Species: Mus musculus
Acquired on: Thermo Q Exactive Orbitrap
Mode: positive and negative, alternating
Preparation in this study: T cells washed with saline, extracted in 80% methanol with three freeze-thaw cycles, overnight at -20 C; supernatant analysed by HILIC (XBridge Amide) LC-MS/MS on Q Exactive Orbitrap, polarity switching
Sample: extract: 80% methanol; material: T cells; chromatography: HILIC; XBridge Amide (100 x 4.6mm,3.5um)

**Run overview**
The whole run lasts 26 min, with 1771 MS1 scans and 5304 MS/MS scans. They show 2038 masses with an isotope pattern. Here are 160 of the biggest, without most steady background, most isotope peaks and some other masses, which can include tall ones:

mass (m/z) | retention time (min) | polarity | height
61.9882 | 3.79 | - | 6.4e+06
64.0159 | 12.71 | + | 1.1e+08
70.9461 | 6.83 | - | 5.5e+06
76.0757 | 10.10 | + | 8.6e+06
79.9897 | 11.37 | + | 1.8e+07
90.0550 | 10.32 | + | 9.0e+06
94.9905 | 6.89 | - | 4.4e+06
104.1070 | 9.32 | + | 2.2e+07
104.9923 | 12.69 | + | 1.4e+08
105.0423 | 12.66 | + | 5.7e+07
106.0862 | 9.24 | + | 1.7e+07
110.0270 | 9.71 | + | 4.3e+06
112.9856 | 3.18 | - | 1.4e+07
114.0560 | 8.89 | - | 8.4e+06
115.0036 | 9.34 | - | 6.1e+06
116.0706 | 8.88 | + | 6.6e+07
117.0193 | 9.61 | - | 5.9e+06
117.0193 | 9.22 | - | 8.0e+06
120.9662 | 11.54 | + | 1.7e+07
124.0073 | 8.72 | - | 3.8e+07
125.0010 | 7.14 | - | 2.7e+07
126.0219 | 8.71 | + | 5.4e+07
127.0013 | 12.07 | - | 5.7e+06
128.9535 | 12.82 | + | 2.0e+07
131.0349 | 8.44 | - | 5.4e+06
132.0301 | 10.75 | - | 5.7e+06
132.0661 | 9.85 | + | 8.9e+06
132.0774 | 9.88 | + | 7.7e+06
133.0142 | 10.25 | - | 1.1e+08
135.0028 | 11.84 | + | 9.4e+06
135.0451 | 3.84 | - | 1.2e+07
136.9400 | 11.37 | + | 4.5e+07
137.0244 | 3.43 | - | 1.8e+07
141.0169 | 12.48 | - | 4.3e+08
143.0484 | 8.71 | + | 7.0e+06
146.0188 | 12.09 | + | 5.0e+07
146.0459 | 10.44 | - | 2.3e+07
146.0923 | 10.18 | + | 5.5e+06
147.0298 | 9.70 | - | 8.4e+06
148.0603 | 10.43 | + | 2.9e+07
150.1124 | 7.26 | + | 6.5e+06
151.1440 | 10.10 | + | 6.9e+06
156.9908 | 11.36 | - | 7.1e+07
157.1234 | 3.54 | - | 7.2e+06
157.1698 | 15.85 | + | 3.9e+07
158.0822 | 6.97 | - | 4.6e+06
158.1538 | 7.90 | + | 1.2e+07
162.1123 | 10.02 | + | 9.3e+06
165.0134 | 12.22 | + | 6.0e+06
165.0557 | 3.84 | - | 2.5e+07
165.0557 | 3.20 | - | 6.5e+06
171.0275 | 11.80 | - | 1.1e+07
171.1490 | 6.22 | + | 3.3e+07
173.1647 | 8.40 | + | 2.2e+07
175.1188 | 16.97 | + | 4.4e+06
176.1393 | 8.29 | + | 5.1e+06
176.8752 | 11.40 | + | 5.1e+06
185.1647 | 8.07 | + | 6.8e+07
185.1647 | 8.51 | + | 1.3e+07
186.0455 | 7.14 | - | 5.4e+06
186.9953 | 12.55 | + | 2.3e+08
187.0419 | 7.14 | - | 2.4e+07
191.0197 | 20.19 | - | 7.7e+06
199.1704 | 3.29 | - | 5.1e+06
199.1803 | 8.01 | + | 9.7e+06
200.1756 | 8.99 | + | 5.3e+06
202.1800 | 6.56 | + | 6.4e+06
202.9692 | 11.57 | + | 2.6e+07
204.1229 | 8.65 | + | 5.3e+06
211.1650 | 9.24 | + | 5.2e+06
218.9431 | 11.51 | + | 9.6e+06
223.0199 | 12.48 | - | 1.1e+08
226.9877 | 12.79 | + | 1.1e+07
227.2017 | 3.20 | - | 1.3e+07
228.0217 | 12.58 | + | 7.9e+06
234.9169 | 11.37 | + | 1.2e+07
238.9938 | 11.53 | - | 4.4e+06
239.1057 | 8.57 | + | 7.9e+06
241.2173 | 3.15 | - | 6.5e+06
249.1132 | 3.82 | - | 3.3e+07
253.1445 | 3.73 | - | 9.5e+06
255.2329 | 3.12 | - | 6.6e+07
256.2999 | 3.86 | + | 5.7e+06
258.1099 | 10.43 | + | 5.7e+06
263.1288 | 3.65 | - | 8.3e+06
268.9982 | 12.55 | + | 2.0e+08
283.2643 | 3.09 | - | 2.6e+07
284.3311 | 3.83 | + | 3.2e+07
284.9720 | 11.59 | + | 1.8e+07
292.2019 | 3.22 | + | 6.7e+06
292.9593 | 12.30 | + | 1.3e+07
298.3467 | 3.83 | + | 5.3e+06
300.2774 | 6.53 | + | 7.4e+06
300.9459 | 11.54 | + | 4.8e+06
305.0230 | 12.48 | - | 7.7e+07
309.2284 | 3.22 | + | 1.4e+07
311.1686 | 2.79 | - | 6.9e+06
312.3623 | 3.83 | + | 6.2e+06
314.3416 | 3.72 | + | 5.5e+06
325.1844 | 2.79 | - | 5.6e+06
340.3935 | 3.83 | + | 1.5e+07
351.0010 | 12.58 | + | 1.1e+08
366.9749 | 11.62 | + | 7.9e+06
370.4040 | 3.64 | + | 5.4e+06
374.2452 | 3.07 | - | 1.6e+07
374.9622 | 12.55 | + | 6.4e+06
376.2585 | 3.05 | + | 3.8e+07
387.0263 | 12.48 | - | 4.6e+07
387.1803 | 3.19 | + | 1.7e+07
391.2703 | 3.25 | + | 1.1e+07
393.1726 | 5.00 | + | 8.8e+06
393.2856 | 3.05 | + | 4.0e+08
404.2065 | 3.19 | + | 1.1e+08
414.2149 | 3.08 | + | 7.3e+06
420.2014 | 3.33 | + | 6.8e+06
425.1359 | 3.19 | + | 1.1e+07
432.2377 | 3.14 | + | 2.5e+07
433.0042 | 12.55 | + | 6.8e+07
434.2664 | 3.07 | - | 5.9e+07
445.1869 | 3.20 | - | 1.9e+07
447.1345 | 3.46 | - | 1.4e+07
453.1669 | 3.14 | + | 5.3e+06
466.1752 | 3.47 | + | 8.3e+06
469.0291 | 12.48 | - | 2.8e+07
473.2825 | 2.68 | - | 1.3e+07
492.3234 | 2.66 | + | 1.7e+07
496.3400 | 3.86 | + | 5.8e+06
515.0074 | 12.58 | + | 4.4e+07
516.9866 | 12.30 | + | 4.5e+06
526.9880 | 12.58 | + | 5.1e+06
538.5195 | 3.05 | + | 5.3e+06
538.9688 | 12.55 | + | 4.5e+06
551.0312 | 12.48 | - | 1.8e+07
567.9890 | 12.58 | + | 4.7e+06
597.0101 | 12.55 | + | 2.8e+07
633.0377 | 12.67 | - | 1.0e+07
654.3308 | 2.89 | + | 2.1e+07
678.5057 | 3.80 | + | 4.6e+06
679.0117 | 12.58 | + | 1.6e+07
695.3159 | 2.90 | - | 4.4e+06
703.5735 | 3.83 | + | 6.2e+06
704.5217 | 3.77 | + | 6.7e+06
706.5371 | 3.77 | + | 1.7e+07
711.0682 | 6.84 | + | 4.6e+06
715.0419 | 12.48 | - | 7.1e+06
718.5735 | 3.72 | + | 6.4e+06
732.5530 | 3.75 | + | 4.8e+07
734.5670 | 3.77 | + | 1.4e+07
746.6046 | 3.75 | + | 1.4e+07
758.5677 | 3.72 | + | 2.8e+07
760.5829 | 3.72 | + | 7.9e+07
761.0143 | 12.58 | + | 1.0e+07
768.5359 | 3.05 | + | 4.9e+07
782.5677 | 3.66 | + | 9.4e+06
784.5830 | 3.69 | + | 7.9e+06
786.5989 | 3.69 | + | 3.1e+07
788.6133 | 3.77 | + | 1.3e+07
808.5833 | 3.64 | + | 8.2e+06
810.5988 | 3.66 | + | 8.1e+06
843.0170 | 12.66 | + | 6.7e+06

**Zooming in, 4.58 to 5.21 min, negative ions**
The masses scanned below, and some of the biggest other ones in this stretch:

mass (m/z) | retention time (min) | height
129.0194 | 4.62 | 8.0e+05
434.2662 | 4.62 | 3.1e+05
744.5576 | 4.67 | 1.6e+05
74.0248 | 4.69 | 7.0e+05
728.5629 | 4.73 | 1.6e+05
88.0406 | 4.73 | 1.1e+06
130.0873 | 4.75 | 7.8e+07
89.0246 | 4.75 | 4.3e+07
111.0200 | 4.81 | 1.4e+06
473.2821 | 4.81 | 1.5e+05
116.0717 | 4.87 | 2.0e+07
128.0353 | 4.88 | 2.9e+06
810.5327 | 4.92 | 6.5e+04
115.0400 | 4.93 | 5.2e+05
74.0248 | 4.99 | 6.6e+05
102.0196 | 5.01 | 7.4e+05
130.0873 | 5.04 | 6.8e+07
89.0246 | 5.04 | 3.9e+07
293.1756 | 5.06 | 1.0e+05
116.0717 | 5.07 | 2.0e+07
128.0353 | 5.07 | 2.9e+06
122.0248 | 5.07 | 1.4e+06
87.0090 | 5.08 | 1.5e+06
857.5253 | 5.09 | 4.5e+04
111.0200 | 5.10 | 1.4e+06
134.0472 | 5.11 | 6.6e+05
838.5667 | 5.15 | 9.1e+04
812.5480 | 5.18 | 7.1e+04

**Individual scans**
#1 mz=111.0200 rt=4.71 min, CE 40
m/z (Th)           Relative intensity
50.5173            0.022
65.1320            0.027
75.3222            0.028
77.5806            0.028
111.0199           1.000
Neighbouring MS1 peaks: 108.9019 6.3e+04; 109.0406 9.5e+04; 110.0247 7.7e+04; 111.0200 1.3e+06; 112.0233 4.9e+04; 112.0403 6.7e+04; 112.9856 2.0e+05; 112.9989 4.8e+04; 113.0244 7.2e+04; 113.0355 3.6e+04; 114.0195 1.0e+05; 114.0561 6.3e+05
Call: Composition C4H3N2O2-; not identified further. This scan alone may not settle the call.

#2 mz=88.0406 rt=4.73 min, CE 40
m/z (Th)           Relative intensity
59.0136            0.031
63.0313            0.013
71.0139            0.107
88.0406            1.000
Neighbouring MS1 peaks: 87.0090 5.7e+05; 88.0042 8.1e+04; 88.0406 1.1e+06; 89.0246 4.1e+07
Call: Likely formula C3H7NO2 ([M-H]-, ion C3H6NO2-).
Possible structures for C3H7NO2 [M-H]- (probability): Alanine, CC(N)C(=O)O: 0.06; beta-Alanine, NCCC(=O)O: 0.04; 3-amino-2-hydroxypropanal, NCC(O)C=O (in silico): 0.03; none of these: 0.87
Peak assignments: 59.0136 C2H3O2-; 71.0139 C3H3O2-; 88.0406 precursor

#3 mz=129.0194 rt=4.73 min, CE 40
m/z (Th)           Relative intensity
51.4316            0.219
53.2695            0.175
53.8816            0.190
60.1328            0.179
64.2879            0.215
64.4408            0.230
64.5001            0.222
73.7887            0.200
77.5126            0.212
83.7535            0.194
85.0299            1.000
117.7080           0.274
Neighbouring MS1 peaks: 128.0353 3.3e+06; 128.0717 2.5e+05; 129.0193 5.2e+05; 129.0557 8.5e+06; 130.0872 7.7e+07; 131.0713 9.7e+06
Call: Composition C5H5O4-; not identified further. This scan alone may not settle the call. The spectrum may be mixed.

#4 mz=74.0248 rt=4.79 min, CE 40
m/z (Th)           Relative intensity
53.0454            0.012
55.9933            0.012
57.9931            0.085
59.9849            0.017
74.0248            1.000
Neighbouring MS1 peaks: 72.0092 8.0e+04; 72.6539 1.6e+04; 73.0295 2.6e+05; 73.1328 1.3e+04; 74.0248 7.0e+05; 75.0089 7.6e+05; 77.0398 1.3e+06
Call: Likely formula C2H5NO2 ([M-H]-, ion C2H4NO2-).
Possible structures for C2H5NO2 [M-H]- (probability): Acetohydroxamic acid, CC(=O)NO: 0.22; none of these: 0.78
Peak assignments: 57.9931 CNO2-; 74.0248 precursor

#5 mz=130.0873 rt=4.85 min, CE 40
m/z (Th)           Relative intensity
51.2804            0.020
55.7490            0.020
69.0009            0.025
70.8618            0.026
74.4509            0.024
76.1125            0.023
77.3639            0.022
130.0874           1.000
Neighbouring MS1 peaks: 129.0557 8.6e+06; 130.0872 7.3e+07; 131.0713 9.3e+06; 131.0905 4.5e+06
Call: Composition C6H12NO2-; not identified further. This scan alone may not settle the call.

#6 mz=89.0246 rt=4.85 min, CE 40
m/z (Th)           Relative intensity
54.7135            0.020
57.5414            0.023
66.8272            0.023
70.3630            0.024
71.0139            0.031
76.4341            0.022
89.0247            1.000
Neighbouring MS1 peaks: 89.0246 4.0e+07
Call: Composition C3H5O3-; not identified further. May be an in-source fragment.

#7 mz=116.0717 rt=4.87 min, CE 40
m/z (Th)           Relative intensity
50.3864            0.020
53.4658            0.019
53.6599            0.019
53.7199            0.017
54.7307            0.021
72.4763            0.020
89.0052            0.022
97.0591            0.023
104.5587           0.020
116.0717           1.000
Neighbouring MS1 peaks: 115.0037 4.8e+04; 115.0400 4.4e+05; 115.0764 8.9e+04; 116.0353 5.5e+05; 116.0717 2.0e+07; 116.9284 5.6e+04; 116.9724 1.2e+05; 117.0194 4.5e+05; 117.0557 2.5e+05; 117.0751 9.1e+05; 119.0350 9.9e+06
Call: Composition C5H10NO2-; not identified further. This scan alone may not settle the call.

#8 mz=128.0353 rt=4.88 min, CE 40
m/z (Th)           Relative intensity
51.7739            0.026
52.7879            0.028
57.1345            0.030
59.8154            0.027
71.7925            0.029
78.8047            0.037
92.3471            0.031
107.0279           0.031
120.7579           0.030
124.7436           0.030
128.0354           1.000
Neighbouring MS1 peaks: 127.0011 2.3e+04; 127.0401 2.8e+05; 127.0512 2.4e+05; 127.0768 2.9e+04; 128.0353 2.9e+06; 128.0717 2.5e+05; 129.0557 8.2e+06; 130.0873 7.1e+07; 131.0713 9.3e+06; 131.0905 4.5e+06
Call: Composition C5H6NO3-; not identified further. This scan alone may not settle the call.

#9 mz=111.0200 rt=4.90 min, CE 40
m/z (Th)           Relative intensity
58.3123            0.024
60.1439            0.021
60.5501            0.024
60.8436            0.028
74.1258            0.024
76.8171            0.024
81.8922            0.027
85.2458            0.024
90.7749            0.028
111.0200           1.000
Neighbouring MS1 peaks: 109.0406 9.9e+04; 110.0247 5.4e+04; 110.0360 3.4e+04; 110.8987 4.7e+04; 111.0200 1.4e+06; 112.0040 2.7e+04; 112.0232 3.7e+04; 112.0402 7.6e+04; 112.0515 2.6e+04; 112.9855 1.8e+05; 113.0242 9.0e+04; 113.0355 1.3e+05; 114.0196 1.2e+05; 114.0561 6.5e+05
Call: Composition C4H3N2O2-; not identified further. This scan alone may not settle the call.

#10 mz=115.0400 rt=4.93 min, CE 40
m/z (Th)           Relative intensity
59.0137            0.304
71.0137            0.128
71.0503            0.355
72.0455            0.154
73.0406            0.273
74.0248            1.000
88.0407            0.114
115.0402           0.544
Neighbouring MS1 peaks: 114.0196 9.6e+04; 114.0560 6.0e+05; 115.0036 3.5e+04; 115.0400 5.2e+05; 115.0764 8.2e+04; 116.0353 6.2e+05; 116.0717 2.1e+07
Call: Likely formula C5H8O3 ([M-H]-, ion C5H7O3-).

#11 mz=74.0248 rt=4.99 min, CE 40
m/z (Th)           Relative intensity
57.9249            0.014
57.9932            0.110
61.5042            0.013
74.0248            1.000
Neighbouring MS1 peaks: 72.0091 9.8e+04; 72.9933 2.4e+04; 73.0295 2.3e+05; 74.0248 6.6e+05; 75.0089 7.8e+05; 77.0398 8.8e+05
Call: Likely formula C2H5NO2 ([M-H]-, ion C2H4NO2-). Class: Carboxylic acids and derivatives.
Possible structures for C2H5NO2 [M-H]- (probability): Acetohydroxamic acid, CC(=O)NO: 0.22; none of these: 0.78
Peak assignments: 57.9932 CNO2-; 74.0248 precursor

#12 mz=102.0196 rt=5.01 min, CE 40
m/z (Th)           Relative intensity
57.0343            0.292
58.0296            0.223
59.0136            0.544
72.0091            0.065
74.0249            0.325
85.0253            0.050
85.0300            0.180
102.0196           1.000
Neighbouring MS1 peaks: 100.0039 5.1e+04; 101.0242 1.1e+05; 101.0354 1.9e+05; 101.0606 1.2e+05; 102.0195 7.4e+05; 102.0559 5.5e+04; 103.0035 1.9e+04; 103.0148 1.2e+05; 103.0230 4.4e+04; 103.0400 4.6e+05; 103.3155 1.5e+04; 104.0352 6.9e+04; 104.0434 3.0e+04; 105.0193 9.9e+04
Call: Tentatively N-formylglycine, O=CNCC(=O)O (C3H5NO3, [M-H]-). Class: Carboxylic acids and derivatives.
Possible structures for C3H5NO3 [M-H]- (probability): N-formylglycine, O=CNCC(=O)O: 0.69; none of these: 0.31
Peak assignments: 58.0296 C2H4NO-; 59.0136 C2H3O2-; 72.0091 C2H2NO2-; 74.0249 C2H4NO2-; 102.0196 precursor

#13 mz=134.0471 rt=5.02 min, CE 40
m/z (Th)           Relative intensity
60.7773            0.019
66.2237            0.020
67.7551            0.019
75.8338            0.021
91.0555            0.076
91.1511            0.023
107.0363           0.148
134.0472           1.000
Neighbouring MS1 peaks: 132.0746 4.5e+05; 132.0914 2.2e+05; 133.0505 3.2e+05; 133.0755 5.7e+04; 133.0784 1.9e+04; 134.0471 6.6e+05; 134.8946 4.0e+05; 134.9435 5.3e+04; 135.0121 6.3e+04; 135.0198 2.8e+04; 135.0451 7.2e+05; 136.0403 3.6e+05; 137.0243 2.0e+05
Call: Composition C5H4N5-; not identified further.

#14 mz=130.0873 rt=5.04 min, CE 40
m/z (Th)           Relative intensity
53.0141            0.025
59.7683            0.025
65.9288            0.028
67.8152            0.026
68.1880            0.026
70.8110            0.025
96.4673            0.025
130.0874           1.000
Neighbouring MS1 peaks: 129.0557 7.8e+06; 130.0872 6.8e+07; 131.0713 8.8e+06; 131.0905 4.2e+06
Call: Composition C6H12NO2-; not identified further. This scan alone may not settle the call.

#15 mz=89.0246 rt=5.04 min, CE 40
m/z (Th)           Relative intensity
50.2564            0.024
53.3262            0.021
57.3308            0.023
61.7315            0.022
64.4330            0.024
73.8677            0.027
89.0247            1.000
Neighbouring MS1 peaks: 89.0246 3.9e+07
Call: Composition C3H5O3-; not identified further. This scan alone may not settle the call.

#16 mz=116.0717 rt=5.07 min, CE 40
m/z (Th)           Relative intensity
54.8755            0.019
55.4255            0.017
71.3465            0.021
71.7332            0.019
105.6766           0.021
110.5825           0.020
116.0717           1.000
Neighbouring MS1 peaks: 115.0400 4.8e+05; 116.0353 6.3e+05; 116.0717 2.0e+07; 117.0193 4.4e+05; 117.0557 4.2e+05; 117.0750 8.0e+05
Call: Composition C5H10NO2-; not identified further. This scan alone may not settle the call.

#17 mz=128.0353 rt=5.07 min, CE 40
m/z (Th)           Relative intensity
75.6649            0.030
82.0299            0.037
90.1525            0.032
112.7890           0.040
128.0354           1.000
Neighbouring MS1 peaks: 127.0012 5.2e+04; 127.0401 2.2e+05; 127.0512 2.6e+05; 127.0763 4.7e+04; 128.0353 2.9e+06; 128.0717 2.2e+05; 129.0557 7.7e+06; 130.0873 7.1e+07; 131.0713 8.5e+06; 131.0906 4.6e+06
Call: Composition C5H6NO3-; not identified further. This scan alone may not settle the call.

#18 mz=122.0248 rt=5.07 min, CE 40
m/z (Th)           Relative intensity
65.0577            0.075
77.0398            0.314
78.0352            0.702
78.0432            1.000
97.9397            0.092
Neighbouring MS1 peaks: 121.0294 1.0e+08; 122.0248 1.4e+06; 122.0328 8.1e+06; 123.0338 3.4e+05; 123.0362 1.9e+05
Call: Precursor loses CO2 to 78.0352. Fragments with one fitting formula: 78.0352 C5H4N-. Formula: undetermined. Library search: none. The spectrum may be mixed.

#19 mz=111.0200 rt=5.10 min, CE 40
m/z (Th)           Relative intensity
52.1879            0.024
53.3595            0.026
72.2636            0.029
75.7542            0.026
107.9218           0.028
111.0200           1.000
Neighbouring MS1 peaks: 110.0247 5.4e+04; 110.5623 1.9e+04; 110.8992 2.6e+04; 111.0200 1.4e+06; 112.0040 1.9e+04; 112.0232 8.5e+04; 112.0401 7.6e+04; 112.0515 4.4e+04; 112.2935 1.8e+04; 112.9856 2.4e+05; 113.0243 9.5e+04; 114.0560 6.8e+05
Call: Composition C4H3N2O2-; not identified further. This scan alone may not settle the call.

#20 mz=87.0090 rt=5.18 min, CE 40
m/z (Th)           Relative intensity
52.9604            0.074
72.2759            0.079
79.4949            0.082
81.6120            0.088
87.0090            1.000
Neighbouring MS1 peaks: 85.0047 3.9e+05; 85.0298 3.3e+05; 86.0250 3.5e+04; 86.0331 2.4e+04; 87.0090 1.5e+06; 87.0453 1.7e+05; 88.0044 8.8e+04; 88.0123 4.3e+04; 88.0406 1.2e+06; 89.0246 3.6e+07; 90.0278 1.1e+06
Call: Ion formula probably C3H3O3-. This scan alone may not settle the call.

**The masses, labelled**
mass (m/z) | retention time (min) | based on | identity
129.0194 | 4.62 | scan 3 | probably C5H5O4- (the spectrum may be mixed)
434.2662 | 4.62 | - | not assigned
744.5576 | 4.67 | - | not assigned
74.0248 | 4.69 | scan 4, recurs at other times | probably C2H5NO2 [M-H]- (perhaps background, or a peak's tail)
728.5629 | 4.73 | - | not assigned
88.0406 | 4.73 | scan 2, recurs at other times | probably C3H7NO2 [M-H]- (perhaps background, or a peak's tail)
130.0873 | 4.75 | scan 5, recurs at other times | probably C6H12NO2- (perhaps background, or a peak's tail)
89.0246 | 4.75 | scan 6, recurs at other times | probably C3H5O3- (perhaps background, or a peak's tail)
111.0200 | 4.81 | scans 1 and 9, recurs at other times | probably C4H3N2O2- (perhaps background, or a peak's tail)
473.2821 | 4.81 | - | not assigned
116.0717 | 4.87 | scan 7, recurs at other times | probably C5H10NO2- (perhaps background, or a peak's tail)
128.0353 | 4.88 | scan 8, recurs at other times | probably C5H6NO3- (perhaps background, or a peak's tail)
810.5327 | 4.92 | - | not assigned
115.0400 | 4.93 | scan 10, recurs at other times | probably C5H8O3 [M-H]- (perhaps background, or a peak's tail)
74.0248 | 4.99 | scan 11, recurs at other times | probably C2H5NO2 [M-H]- (perhaps background, or a peak's tail)
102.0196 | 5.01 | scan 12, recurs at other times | tentatively N-formylglycine, C3H5NO3 [M-H]- (perhaps background, or a peak's tail)
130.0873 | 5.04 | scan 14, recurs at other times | probably C6H12NO2- (perhaps background, or a peak's tail)
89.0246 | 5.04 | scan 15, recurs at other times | probably C3H5O3- (perhaps background, or a peak's tail)
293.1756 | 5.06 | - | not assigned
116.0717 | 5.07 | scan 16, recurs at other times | probably C5H10NO2- (perhaps background, or a peak's tail)
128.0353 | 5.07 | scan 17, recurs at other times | probably C5H6NO3- (perhaps background, or a peak's tail)
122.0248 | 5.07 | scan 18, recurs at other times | not assigned (perhaps background, or a peak's tail)
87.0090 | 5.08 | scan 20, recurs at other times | tentatively C3H3O3- (perhaps background, or a peak's tail)
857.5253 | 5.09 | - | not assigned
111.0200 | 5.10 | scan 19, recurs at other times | probably C4H3N2O2- (perhaps background, or a peak's tail)
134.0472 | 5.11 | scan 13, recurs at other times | probably C5H4N5- (perhaps background, or a peak's tail)
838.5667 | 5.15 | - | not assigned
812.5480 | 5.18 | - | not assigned